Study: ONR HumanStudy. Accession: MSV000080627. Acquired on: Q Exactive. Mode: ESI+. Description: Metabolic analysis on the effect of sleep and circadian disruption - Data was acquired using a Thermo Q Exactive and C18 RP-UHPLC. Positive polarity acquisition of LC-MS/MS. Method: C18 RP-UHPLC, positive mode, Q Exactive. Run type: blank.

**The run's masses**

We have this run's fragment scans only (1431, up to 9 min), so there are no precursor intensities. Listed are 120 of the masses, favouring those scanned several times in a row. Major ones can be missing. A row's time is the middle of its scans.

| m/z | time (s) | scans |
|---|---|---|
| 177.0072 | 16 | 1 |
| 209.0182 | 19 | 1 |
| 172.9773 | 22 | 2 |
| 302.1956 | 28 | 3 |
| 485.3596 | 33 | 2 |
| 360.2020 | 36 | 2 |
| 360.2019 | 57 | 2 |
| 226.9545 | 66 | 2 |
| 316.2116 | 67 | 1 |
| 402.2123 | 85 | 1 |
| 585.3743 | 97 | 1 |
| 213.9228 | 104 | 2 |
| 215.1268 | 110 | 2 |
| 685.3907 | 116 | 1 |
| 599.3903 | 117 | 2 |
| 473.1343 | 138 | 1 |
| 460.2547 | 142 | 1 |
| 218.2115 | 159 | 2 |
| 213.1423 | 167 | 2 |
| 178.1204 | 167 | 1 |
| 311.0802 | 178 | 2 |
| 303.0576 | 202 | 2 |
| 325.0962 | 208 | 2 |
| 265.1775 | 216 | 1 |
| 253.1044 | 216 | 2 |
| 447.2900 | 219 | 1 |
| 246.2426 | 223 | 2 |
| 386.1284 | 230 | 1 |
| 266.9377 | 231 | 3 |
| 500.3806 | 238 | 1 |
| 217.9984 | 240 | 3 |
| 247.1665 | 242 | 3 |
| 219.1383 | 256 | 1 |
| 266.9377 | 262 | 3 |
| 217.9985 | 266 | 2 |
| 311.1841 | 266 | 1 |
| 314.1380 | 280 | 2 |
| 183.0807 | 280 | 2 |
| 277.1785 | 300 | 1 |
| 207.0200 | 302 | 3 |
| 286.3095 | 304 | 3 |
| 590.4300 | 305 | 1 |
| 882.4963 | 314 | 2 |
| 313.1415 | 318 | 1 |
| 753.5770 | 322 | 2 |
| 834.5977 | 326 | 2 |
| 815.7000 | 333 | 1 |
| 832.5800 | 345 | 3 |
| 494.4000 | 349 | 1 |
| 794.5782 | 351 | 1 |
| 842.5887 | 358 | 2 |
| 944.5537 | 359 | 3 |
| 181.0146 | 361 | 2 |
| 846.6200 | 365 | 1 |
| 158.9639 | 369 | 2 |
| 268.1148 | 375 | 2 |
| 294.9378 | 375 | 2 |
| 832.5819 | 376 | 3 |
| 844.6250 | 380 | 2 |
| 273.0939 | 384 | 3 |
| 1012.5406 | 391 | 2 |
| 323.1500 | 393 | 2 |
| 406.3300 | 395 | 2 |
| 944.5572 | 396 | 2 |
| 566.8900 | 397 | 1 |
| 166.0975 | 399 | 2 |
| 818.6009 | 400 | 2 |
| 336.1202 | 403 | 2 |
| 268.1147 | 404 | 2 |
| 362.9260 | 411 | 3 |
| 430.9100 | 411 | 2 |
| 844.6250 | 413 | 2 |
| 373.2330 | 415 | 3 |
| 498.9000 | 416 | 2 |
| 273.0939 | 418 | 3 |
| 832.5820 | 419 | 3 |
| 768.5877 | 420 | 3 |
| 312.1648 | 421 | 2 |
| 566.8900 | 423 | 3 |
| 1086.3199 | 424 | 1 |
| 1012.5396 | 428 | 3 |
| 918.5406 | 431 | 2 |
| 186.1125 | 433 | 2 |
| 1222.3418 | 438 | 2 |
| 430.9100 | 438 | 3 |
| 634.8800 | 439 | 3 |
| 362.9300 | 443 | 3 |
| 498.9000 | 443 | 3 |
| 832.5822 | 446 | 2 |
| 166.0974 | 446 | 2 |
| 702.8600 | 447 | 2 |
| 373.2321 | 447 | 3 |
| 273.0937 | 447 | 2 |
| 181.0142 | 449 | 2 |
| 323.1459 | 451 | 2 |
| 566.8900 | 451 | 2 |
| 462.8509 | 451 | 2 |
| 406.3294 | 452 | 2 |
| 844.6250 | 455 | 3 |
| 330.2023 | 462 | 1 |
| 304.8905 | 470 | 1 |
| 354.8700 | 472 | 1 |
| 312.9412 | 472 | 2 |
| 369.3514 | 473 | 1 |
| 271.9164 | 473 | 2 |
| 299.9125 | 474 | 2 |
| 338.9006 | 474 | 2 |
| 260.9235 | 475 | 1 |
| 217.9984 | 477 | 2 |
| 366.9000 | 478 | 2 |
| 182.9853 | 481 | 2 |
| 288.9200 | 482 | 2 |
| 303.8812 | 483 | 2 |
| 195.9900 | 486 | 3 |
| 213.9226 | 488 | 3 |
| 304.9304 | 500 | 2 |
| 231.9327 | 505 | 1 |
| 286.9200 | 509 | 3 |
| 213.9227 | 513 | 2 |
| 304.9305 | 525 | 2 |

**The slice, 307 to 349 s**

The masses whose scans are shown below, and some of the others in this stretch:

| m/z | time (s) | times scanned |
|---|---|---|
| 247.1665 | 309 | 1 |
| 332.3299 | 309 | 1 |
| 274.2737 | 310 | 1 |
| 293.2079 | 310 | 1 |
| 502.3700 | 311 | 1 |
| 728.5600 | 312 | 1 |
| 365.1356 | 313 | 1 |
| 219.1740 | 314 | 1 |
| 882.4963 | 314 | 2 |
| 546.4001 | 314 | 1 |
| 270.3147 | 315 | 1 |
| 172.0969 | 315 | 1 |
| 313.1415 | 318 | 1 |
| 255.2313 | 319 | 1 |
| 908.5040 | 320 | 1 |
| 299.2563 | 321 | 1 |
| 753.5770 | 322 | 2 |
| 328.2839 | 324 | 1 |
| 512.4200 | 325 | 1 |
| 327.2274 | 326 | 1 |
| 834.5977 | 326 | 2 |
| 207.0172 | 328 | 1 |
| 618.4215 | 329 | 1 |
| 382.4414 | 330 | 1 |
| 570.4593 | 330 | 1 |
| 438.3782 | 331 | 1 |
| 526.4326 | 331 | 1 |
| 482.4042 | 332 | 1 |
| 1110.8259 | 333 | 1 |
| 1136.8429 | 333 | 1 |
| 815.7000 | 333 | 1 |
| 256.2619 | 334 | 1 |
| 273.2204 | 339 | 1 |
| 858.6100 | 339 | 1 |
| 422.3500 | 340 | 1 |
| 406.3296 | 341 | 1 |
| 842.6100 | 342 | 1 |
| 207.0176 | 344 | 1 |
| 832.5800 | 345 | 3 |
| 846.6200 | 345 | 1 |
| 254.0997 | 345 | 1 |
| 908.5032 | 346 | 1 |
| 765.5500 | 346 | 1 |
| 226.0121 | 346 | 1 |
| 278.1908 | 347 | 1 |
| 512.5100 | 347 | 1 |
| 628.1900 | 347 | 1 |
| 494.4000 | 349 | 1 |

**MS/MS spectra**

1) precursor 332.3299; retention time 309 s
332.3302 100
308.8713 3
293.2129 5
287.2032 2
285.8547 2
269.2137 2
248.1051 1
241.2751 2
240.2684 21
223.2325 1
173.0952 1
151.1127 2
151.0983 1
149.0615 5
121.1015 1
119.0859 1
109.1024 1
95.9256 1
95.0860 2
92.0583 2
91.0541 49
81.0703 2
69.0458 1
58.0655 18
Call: [M]+ of C23H42N: Benzyl-dimethyl-tetradecylammonium, CCCCCCCCCCCCCC[N+](C)(C)Cc1ccccc1, or an isomer much like it.
Annotated peaks:
58.0655 C3H8N+
91.0541 C7H7+
240.2684 C16H34N+ loss of C7H8
332.3302 precursor

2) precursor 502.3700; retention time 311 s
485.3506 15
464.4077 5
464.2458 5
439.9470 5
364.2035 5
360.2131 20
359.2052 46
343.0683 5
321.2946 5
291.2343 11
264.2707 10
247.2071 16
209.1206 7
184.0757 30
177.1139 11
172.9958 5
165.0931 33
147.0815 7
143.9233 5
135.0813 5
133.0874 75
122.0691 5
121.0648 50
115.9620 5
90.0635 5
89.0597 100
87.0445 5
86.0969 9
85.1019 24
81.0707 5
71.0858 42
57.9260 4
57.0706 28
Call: Ion formula C27H52NO7+; adduct and structure open. Likely class: Benzene and substituted derivatives.
Annotated peaks:
57.0706 C4H9+
71.0858 C5H11+
81.0707 C6H9+
85.1019 C6H13+
87.0445 C4H7O2+
121.0648 C8H9O+
135.0813 C9H11O+
184.0757 C12H10NO+
247.2071 C17H27O+
359.2052 C18H31O7+

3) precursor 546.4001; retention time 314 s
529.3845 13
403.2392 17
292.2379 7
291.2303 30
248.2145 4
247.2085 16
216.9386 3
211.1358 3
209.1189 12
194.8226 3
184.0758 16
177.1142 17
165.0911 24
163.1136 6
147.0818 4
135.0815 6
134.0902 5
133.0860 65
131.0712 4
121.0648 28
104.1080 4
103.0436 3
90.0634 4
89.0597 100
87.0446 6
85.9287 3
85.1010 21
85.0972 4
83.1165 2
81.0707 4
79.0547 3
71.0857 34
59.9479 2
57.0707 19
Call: Ion C29H56NO8+, likely [M+NH4]+ of C29H52O8; structure open.
Annotated peaks:
57.0707 C4H9+
71.0857 C5H11+
85.1010 C6H13+
87.0446 C4H7O2+
121.0648 C8H9O+
131.0712 C6H11O3+
165.0911 C10H13O2+
184.0758 C12H10NO+
209.1189 C15H15N+•
291.2303 C19H31O2+
Structure candidates for C29H52O8 [M+NH4]+, most likely first:
CCCCCCCCCc1ccc(OCCOCCOCCOCCOCCOCCOCCO)cc1: 49%
CCCCCCC(C)(C)c1ccc(OCCOCCOCCOCCOCCOCCOCCO)cc1: 6%
CCC(C)CCC(CC)c1ccc(OCCOCCOCCOCCOCCOCCOCCO)cc1: 5%
CC(C)CCCCCCc1ccc(OCCOCCOCCOCCOCCOCCOCCO)cc1: 3%
other: 37%

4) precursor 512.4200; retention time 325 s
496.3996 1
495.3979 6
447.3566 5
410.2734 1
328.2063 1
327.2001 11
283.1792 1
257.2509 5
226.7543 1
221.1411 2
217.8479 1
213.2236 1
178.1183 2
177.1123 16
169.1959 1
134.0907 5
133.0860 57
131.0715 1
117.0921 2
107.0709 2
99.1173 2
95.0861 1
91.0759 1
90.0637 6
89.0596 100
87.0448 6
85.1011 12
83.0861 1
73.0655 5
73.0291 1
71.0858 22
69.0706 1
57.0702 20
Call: No formula scored well. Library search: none.

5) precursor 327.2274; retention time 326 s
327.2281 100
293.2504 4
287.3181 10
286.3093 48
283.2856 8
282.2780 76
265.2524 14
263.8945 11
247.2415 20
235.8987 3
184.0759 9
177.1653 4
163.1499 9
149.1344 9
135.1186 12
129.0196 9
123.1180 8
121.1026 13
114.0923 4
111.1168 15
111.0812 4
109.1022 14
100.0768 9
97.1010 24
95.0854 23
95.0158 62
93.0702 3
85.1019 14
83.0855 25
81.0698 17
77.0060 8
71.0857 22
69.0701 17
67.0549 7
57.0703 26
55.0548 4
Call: No formula scored well. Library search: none.

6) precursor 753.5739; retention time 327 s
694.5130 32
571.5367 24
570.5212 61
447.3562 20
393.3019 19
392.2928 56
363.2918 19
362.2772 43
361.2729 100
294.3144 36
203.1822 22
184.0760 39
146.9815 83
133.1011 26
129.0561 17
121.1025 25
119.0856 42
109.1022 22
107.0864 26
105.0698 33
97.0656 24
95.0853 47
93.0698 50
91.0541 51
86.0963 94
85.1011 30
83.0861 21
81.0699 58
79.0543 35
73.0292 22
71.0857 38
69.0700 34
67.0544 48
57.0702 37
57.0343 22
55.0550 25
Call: No formula scored well. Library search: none.

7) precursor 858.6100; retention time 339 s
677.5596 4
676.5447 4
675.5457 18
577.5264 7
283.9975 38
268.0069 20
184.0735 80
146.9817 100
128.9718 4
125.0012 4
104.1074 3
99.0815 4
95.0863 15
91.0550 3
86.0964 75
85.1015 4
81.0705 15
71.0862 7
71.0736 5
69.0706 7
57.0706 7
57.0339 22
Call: No formula scored well. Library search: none.

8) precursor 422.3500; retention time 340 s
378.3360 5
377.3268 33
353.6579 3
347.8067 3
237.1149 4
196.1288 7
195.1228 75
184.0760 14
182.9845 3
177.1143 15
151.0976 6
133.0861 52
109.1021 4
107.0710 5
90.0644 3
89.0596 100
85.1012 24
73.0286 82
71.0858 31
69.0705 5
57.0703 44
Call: Ion C22H48NO6+, likely [M+NH4]+ of C22H44O6; structure open.
Annotated peaks:
57.0703 C4H9+
69.0705 C5H9+
71.0858 C5H11+
73.0286 C3H5O2+
85.1012 C6H13+
107.0710 C4H11O3+
195.1228 C8H19O5+
377.3268 C21H45O5+ loss of CH3NO
Structure candidates for C22H44O6 [M+NH4]+, most likely first:
CCCCCCCCCCCCCOCCOCCOCCOCCOC=O (in silico): 20%
other: 80%

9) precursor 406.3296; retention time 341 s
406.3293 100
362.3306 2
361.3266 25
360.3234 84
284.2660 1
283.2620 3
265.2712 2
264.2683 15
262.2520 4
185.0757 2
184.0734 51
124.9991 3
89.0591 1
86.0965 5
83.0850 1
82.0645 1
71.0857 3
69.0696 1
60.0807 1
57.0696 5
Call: Losses from the precursor: CH2O2 to 360.3234. No formula scored well. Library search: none.

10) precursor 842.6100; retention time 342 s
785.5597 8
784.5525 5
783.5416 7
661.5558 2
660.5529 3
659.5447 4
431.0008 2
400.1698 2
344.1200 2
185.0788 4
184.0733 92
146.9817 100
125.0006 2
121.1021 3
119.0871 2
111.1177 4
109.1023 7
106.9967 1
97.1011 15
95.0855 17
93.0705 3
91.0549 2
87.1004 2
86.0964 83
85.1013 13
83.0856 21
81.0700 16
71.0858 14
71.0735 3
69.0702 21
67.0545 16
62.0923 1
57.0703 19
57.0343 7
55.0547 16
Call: No formula scored well. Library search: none.

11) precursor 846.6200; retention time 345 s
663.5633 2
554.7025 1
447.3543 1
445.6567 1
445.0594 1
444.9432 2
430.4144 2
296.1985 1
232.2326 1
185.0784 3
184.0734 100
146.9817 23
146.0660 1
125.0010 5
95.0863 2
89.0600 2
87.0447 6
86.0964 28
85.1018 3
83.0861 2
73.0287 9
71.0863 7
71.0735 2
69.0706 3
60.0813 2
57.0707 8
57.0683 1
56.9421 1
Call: Likely the lipid PS 40:1 (C46H88NO10P, [M+H]+). A better scan would help confirm this.
Annotated peaks:
57.0707 C4H9+
71.0863 C5H11+
73.0287 C3H5O2+
86.0964 C5H12N+
87.0447 C4H7O2+
184.0734 C5H15NO4P+

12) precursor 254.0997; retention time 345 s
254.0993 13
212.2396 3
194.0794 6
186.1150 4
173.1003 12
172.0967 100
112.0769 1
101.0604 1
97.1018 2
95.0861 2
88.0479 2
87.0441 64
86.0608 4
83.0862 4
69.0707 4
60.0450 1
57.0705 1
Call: [M+Na]+ of C10H17NO5; best candidate, uncertain: 2-[acetyl(2-acetyloxyethyl)amino]ethyl acetate, CC(=O)OCCN(CCOC(C)=O)C(C)=O.
Annotated peaks:
83.0862 C6H11+
86.0608 C4H8NO+
87.0441 C4H7O2+
172.0967 C8H14NO3+ loss of C2H3NaO2
194.0794 C8H13NNaO3+ loss of C2H4O2
254.0993 precursor
Structure candidates for C10H17NO5 [M+Na]+, most likely first:
2-[acetyl(2-acetyloxyethyl)amino]ethyl acetate, CC(=O)OCCN(CCOC(C)=O)C(C)=O: 65%
other: 35%

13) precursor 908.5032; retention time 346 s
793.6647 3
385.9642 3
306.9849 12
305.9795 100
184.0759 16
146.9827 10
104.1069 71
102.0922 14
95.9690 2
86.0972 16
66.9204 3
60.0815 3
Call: No formula scored well. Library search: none.

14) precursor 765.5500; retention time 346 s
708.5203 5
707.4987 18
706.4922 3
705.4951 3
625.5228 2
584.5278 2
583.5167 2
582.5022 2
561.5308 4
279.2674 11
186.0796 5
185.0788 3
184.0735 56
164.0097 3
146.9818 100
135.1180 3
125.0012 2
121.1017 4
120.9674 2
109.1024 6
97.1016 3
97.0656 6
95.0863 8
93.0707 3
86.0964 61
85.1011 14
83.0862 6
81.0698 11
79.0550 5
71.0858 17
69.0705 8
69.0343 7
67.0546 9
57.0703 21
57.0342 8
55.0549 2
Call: Best ion formula, uncertain: C43H78N2O7P+. This ion alone may not settle the call.
Annotated peaks:
57.0342 C3H5O+
57.0703 C4H9+
67.0546 C5H7+
69.0343 C4H5O+
69.0705 C5H9+
71.0858 C5H11+
79.0550 C6H7+
81.0698 C6H9+
83.0862 C6H11+
85.1011 C6H13+
86.0964 C5H12N+
95.0863 C7H11+
97.0656 C6H9O+
184.0735 C5H15NO4P+
279.2674 C19H35O+
707.4987 C41H72O7P+ loss of C2H6N2

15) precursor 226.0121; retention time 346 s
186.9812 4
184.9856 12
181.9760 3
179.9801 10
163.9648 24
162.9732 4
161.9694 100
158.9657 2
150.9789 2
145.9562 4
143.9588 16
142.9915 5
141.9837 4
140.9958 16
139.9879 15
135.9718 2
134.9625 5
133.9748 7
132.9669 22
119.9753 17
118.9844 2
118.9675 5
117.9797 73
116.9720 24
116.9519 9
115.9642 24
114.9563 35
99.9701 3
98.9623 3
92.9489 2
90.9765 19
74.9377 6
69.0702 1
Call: Reads as inorganic or metal-containing ion.

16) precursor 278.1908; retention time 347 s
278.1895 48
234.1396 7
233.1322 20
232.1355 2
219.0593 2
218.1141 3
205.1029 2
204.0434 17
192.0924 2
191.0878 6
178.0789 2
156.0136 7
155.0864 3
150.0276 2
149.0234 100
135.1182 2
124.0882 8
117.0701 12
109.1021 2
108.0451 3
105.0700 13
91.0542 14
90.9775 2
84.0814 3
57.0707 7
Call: Ion formula C20H24N+; adduct and structure open. Some main peaks are unassigned, so the spectrum may be mixed.

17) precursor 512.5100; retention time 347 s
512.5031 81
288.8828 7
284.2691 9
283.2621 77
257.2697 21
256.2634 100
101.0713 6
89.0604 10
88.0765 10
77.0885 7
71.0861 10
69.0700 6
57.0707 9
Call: No formula scored well. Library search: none.

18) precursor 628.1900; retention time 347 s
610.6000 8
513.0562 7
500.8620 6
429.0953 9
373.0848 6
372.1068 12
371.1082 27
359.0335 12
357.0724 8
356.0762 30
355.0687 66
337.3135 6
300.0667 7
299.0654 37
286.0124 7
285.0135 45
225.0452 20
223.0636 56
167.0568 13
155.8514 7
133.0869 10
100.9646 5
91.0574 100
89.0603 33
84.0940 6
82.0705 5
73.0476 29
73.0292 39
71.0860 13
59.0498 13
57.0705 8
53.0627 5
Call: Reads as siloxane background ion.

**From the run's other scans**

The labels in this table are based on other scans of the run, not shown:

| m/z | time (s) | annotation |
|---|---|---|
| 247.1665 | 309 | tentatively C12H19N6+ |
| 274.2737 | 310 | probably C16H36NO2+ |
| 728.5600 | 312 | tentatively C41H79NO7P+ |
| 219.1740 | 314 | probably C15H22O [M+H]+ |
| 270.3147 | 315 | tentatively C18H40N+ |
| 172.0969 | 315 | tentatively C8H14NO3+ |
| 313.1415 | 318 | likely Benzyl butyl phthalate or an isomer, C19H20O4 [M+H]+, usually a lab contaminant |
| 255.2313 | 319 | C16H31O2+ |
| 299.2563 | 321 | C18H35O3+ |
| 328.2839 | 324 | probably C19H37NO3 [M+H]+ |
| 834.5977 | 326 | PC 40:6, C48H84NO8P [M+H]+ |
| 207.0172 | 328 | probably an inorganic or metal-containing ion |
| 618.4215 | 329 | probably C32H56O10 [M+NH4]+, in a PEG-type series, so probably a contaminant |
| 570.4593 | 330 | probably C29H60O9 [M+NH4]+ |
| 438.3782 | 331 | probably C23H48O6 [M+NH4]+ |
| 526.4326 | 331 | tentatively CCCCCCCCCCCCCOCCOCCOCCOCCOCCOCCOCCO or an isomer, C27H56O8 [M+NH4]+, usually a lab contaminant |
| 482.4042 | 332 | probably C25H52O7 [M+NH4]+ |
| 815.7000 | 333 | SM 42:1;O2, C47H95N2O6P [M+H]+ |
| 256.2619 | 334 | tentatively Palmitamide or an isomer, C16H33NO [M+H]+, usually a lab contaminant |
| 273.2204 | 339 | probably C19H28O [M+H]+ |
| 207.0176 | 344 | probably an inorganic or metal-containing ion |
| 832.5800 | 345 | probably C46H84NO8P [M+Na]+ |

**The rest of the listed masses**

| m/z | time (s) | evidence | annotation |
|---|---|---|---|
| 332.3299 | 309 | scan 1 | Benzyl-dimethyl-tetradecylammonium or an isomer, C23H42N [M]+, usually a lab contaminant |
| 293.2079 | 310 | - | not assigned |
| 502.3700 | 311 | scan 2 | C27H52NO7+, in a PEG-type series, so probably a contaminant |
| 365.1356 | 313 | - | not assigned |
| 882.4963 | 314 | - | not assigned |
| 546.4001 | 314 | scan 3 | probably C29H52O8 [M+NH4]+, in a PEG-type series, so probably a contaminant |
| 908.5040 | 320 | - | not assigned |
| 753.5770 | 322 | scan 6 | not assigned |
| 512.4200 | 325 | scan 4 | not assigned |
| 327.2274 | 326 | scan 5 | not assigned |
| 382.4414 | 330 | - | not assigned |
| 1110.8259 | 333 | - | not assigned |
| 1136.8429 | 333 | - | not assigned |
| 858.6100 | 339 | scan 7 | not assigned |
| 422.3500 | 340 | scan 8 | probably C22H44O6 [M+NH4]+ |
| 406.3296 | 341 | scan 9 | not assigned |
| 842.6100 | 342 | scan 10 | not assigned |
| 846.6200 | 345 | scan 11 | likely PS 40:1, C46H88NO10P [M+H]+ |
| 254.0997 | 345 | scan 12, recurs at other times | tentatively 2-[acetyl(2-acetyloxyethyl)amino]ethyl acetate, C10H17NO5 [M+Na]+, usually a lab contaminant (perhaps background, or a peak's tail) |
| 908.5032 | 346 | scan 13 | not assigned |
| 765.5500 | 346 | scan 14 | tentatively C43H78N2O7P+ |
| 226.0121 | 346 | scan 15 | probably an inorganic or metal-containing ion |
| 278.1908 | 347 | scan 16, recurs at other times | probably C20H24N+ (the spectrum may be mixed) (perhaps background, or a peak's tail) |
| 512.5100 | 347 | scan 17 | not assigned |
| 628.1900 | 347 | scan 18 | probably a siloxane background ion |
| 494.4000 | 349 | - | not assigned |